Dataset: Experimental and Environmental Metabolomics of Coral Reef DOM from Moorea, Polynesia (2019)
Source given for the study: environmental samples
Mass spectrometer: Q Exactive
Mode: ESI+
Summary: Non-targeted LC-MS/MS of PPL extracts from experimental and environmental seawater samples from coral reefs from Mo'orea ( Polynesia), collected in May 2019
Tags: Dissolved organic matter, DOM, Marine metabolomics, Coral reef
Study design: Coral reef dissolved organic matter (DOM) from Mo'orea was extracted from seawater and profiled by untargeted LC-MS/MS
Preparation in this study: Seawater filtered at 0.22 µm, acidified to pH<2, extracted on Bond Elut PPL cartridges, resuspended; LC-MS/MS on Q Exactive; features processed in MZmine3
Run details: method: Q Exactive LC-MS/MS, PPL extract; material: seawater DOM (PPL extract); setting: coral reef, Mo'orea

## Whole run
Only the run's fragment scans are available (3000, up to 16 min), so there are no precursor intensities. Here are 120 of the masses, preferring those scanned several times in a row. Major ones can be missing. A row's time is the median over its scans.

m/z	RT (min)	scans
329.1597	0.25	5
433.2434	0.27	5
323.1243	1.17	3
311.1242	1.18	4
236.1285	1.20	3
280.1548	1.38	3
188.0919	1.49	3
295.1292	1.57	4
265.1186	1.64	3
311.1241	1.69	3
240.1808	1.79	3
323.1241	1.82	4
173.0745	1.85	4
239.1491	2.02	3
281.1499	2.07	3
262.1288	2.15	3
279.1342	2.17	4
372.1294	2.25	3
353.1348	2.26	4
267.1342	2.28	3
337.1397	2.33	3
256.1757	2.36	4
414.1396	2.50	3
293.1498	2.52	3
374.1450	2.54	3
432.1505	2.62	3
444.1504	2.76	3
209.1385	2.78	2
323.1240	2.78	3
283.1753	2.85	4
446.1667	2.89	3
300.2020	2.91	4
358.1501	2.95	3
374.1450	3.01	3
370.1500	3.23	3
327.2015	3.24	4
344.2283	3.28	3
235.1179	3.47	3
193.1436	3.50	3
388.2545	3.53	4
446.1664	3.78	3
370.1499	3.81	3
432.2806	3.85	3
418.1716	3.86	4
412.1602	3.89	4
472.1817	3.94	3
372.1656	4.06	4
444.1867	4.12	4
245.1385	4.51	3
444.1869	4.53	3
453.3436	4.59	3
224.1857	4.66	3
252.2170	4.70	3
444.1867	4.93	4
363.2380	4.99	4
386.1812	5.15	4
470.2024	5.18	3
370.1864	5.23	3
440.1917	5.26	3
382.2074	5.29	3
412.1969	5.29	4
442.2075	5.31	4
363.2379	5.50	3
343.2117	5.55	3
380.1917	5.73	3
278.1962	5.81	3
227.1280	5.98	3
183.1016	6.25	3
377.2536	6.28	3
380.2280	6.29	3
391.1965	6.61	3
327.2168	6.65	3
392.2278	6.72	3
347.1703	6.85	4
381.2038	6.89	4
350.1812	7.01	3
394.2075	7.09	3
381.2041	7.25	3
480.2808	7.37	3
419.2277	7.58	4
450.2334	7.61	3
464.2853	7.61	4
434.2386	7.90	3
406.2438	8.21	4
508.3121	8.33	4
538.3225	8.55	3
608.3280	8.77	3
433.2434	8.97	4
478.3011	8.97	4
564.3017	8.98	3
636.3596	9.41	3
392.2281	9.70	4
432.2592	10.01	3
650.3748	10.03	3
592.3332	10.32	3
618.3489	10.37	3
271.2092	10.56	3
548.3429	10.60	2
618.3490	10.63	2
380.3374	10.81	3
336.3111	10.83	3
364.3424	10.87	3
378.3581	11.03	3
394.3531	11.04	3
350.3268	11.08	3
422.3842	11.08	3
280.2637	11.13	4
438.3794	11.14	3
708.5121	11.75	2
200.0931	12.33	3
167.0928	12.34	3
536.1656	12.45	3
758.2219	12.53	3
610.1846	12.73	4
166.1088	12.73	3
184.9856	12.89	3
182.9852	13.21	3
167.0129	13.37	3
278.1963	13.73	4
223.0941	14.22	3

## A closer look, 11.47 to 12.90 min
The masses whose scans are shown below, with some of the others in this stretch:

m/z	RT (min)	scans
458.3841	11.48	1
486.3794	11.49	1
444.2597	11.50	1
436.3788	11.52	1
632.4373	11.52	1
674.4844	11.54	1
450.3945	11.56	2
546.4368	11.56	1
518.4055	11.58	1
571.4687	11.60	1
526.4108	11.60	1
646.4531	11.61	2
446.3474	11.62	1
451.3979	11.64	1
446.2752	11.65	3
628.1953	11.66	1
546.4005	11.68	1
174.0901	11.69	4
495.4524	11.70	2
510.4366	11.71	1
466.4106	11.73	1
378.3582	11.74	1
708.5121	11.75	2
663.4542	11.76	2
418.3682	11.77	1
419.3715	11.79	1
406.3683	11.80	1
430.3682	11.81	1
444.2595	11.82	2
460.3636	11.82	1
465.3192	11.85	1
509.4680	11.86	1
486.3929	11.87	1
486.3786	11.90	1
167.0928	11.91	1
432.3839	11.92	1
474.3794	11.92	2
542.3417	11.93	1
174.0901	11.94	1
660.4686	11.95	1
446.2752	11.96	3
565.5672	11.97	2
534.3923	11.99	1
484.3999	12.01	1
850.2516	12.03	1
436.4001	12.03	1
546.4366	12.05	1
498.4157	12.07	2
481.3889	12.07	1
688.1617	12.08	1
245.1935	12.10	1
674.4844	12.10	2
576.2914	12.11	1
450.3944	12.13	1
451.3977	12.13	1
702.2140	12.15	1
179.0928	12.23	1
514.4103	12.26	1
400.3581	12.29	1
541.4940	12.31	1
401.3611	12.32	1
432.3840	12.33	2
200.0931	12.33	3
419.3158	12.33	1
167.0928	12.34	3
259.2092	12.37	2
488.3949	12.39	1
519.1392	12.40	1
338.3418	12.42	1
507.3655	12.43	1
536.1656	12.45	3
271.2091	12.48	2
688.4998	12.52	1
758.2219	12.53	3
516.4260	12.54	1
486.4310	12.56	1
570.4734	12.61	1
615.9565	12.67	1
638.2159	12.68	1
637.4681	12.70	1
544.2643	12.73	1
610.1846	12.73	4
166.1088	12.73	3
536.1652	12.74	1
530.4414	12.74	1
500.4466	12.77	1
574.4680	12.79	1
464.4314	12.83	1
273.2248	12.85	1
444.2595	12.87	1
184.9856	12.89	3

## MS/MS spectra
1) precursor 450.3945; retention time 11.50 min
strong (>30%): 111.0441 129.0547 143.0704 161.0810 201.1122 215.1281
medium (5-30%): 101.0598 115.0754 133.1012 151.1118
Likely formula C28H51NO3 ([M+H]+, ion C28H52NO3+). This scan alone may not settle the call. Estimated probability 0.93.
Ranked candidates for C28H51NO3 [M+H]+: CCCCCCCCC=CCCCCCCCC(=O)NCC1(CC(=O)OC)CCCCC1 (in silico) (0.13); other (0.87)

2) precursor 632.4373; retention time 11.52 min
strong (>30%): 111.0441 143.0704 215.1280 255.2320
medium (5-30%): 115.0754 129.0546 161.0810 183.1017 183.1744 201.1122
Tentatively CCCCCCCC(=O)OCCCCCC(=O)OCCCCCC(=O)OCCCCCC(=O)OCCCCCC(=O)OC or a related isomer (C33H58O10, [M+NH4]+). Estimated probability 0.50.

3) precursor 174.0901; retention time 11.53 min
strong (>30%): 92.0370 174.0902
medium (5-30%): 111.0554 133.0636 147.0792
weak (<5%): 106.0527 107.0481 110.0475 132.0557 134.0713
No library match. Formula: undetermined. Low-mass fragments fit 134.0713 C7H8N3+, 132.0557 C7H6N3+.

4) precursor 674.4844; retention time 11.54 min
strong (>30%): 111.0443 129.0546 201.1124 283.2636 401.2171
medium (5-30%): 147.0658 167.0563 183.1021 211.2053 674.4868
Likely formula C36H64O10 ([M+NH4]+, ion C36H68NO10+). Estimated probability 0.72.

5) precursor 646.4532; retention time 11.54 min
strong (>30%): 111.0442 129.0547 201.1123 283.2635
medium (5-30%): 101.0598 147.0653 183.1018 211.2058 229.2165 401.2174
Likely formula C34H60O10 ([M+NH4]+, ion C34H64NO10+). Estimated probability 0.99.

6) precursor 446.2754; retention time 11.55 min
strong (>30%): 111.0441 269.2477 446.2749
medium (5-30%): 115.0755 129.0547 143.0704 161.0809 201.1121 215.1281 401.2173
Likely formula C22H36O8 ([M+NH4]+, ion C22H40NO8+). Estimated probability 0.85.

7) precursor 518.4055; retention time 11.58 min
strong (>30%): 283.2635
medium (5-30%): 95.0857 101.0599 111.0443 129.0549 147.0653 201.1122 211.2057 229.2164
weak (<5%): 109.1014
Likely formula C28H52O7 ([M+NH4]+, ion C28H56NO7+). Estimated probability 0.98.

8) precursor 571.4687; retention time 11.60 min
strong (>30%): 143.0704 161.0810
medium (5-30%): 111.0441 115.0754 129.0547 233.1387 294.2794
Formula only (level 4): ion C32H63N2O6+; adduct uncertain.

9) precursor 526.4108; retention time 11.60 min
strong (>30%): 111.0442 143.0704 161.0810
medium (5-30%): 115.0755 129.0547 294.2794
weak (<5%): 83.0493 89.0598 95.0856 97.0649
Composition C30H56NO6+; not identified further. Another ion of the same compound would help confirm this. Estimated probability 0.94.

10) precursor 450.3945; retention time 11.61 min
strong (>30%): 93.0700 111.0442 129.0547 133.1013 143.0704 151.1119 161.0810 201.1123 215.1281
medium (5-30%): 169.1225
Composition C28H52NO3+; not identified further. This scan alone may not settle the call. Estimated probability 0.98.

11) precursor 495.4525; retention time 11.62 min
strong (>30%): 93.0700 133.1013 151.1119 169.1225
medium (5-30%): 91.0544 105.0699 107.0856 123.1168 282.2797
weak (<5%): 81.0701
Best ion formula, uncertain: C30H59N2O3+. Another ion of the same compound would help confirm this. Estimated probability 0.89.

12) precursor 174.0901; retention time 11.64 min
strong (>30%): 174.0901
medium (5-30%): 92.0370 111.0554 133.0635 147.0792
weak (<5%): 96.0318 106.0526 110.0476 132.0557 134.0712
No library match. Formula: undetermined. Low-mass fragments fit 134.0712 C7H8N3+, 132.0557 C7H6N3+.

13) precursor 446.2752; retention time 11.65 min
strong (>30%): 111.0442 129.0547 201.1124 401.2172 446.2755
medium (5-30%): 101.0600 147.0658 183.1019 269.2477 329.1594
Best ion formula, uncertain: C22H40NO8+. Estimated probability 0.77.

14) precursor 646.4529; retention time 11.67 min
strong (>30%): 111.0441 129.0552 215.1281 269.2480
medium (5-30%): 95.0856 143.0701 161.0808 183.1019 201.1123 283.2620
Likely formula C34H60O10 ([M+NH4]+, ion C34H64NO10+). This scan alone may not settle the call. Estimated probability 0.91.

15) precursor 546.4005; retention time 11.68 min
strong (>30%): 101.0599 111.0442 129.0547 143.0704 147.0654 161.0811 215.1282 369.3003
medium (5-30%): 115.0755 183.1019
Likely formula C29H52O8 ([M+NH4]+, ion C29H56NO8+). Estimated probability 1.00.

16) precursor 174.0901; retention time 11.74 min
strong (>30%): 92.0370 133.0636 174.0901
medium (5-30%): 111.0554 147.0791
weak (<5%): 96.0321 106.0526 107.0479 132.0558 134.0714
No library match. Formula: undetermined. Low-mass fragments fit 134.0714 C7H8N3+, 132.0558 C7H6N3+.

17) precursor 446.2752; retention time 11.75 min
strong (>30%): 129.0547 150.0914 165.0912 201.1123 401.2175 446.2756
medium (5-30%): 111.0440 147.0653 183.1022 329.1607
Best ion formula, uncertain: C22H40NO8+. Estimated probability 0.72.

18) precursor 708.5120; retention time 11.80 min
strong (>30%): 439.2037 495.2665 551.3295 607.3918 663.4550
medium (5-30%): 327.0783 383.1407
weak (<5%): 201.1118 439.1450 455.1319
Reads as siloxane background ion. This scan alone may not settle the call. Estimated probability 0.93.

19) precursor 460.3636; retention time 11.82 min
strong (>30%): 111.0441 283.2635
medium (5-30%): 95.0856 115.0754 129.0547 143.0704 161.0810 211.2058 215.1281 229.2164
Likely formula C25H46O6 ([M+NH4]+, ion C25H50NO6+). Estimated probability 0.99.

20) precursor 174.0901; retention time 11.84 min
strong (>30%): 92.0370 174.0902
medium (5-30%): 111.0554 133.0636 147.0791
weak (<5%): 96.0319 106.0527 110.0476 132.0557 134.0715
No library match. Formula: undetermined. Low-mass fragments fit 134.0715 C7H8N3+, 132.0557 C7H6N3+.

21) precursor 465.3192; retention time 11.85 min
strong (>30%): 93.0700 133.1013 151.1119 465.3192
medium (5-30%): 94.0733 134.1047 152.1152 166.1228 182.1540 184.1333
Elutes with scan 19, and together they fit one molecule, C25H46O6, as [M+NH4]+ there and [M+Na]+ here. That would make the ion C25H46NaO6+.

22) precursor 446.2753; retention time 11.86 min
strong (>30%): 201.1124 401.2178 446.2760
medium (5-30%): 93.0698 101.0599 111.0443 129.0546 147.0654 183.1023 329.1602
Best ion formula, uncertain: C22H40NO8+. Estimated probability 0.72.

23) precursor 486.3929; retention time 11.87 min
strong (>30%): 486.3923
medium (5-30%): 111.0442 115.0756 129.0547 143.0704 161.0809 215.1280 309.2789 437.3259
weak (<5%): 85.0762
Likely formula C29H53NO3 ([M+Na]+, ion C29H53NNaO3+). Another ion of the same compound would help confirm this. Estimated probability 0.76.

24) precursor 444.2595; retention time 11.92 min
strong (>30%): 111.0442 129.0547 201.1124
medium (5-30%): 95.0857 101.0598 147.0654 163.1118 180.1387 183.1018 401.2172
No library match. Tentative formulas, best first: C22H38NO8+ 0.90. The first would be C22H34O8 as [M+NH4]+. Low-mass fragments fit 163.1118 C11H15O+, 111.0442 C6H7O2+, 101.0598 C5H9O2+, 95.0857 C7H11+.

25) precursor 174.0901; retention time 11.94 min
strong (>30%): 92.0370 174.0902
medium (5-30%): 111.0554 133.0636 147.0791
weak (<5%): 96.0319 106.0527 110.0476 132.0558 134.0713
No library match. Formula: undetermined. Low-mass fragments fit 134.0713 C7H8N3+, 132.0558 C7H6N3+.

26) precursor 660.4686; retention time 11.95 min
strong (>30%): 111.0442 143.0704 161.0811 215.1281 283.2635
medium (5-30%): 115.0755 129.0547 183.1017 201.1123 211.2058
Likely formula C35H62O10 ([M+NH4]+, ion C35H66NO10+). Estimated probability 0.99.

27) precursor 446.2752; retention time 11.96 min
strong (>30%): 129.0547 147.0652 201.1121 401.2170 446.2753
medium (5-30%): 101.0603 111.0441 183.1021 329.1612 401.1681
Best ion formula, uncertain: C22H40NO8+. Estimated probability 0.72.

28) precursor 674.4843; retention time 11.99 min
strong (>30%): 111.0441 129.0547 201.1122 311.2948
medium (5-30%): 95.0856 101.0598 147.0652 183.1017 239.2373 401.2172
Likely formula C36H64O10 ([M+NH4]+, ion C36H68NO10+). Estimated probability 0.98.

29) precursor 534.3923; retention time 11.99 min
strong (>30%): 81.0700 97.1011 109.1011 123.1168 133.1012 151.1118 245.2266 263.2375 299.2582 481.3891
Composition C33H53NNaO3+; not identified further. Another ion of the same compound would help confirm this. Estimated probability 0.94.

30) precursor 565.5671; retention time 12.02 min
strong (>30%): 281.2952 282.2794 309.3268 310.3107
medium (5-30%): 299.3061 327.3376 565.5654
Likely N-[2-(hexadecanoylamino)ethyl]octadecanamide, CCCCCCCCCCCCCCCCCC(=O)NCCNC(=O)CCCCCCCCCCCCCCC or a close isomer (C36H72N2O2, [M+H]+). Estimated probability 0.73. Likely class: Fatty Acyls.

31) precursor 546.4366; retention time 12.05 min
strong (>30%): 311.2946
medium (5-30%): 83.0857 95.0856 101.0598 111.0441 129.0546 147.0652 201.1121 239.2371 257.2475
Composition C30H60NO7+; not identified further. Estimated probability 0.99. Likely class: Fatty Acyls.

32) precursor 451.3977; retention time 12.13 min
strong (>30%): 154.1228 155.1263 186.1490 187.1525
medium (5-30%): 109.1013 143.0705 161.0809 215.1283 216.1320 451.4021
Likely formula C28H51NO3 ([M+H]+, ion C28H52NO3+). The selected precursor is its M+1 isotope peak. Estimated probability 0.93.

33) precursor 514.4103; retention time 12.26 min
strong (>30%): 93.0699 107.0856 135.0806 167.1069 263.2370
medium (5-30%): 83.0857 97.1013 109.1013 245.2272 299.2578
Composition C29H56NO6+; not identified further. Estimated probability 0.99. Likely class: Fatty Acyls.

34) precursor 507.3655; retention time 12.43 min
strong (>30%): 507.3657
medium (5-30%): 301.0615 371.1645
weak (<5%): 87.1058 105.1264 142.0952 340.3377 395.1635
Composition C28H52NaO6+; not identified further. Another ion of the same compound would help confirm this.

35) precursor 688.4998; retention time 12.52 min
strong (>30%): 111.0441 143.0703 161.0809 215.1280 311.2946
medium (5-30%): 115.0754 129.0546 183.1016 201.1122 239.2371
Likely formula C37H66O10 ([M+NH4]+, ion C37H70NO10+). Estimated probability 0.97.

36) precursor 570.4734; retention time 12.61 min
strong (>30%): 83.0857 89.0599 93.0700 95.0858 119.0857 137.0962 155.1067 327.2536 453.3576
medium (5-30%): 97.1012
Likely formula C33H60O6 ([M+NH4]+, ion C33H64NO6+). Estimated probability 0.97.

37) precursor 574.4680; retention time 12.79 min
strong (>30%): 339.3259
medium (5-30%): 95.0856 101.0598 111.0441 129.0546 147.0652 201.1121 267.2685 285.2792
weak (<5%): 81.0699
Composition C32H64NO7+; not identified further. Estimated probability 0.99. Likely class: Fatty Acyls.

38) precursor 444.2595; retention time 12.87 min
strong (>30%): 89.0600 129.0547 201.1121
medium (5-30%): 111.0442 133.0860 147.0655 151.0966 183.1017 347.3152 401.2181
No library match. Tentative formulas, best first: C22H38NO8+ 0.85. The first would be C22H34O8 as [M+NH4]+. Low-mass fragments fit 151.0966 C6H15O4+, 133.0860 C6H13O3+, 111.0442 C6H7O2+, 89.0600 C4H9O2+. Possible markers: 133.0860 (polyethylene glycol unit), 89.0600 (polyethylene glycol unit).

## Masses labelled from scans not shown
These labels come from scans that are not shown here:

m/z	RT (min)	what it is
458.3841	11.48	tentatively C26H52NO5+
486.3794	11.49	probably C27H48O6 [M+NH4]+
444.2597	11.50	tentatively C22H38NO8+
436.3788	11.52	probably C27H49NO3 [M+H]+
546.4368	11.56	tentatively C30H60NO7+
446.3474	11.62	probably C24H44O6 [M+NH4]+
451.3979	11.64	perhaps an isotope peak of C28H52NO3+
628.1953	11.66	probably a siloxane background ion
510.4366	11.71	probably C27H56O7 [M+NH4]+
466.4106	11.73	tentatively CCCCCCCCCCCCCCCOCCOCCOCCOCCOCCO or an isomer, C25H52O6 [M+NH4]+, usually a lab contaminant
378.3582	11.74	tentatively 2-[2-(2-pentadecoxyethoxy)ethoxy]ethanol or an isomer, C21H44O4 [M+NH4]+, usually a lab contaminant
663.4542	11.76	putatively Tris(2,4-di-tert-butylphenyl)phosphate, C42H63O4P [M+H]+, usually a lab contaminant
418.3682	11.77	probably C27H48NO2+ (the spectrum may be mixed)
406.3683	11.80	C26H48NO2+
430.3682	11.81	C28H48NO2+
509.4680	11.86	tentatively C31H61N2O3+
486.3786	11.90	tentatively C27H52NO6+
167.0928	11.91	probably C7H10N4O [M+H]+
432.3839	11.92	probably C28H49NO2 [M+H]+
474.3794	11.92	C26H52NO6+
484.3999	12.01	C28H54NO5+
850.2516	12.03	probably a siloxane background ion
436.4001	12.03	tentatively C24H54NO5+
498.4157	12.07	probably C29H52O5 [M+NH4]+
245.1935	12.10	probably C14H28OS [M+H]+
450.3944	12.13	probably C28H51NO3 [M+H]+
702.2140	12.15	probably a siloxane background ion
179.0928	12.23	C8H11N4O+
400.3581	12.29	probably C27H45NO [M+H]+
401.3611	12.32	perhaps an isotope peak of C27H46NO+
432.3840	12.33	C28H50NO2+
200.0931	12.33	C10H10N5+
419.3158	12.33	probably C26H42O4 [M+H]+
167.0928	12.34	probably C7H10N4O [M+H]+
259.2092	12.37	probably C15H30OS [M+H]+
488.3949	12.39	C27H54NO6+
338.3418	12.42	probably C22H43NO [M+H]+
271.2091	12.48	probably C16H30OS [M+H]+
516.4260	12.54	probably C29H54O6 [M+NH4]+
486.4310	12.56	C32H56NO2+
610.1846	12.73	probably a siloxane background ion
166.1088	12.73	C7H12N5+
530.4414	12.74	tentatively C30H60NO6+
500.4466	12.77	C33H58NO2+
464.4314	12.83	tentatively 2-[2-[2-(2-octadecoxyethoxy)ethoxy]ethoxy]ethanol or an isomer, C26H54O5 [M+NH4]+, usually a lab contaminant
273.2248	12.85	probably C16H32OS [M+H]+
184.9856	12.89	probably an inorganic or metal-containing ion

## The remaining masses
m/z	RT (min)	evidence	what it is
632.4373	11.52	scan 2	tentatively CCCCCCCC(=O)OCCCCCC(=O)OCCCCCC(=O)OCCCCCC(=O)OCCCCCC(=O)OC or an isomer, C33H58O10 [M+NH4]+
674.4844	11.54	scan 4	probably C36H64O10 [M+NH4]+
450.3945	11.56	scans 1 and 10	probably C28H51NO3 [M+H]+
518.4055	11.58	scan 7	probably C28H52O7 [M+NH4]+
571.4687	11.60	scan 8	C32H63N2O6+
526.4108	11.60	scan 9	probably C30H56NO6+
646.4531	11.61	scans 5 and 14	probably C34H60O10 [M+NH4]+
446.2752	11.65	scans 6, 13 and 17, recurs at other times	probably C22H36O8 [M+NH4]+ (perhaps background, or a peak's tail)
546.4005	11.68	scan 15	probably C29H52O8 [M+NH4]+
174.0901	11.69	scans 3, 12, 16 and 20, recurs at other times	unknown (perhaps background, or a peak's tail)
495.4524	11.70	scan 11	tentatively C30H59N2O3+
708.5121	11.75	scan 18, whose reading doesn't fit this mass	unknown
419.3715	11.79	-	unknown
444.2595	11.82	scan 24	unknown
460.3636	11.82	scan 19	probably C25H46O6 [M+NH4]+
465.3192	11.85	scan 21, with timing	probably [M+Na]+ of the molecule that gives 460.3636 (C25H46O6)
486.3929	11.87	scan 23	probably C29H53NO3 [M+Na]+
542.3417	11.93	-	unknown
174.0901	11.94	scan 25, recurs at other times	unknown (perhaps background, or a peak's tail)
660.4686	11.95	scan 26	probably C35H62O10 [M+NH4]+
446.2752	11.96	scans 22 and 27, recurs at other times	tentatively C22H40NO8+ (perhaps background, or a peak's tail)
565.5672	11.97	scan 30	likely N-[2-(hexadecanoylamino)ethyl]octadecanamide or an isomer, C36H72N2O2 [M+H]+, usually a lab contaminant
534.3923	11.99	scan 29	probably C33H53NNaO3+
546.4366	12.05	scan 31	C30H60NO7+
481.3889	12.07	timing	probably [M+H]+ of the molecule that gives 498.4157 (C29H52O5)
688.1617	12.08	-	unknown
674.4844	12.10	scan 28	probably C36H64O10 [M+NH4]+
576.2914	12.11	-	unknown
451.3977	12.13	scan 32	perhaps an isotope peak of C28H52NO3+
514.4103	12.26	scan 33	C29H56NO6+
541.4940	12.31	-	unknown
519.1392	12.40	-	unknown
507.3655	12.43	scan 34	probably C28H52NaO6+
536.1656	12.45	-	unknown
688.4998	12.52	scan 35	probably C37H66O10 [M+NH4]+
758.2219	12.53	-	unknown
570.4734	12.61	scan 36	probably C33H60O6 [M+NH4]+
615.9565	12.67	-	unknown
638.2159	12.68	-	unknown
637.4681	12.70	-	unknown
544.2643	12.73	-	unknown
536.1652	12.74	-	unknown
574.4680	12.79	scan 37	C32H64NO7+
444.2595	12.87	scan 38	unknown

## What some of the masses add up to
- At 11.82 min, 2 masses probably come from one molecule, C25H46O6: 460.3636 [M+NH4]+ and 465.3192 [M+Na]+.
- At 12.07 min, 2 masses probably come from one molecule, C29H52O5: 498.4157 [M+NH4]+ and 481.3889 [M+H]+.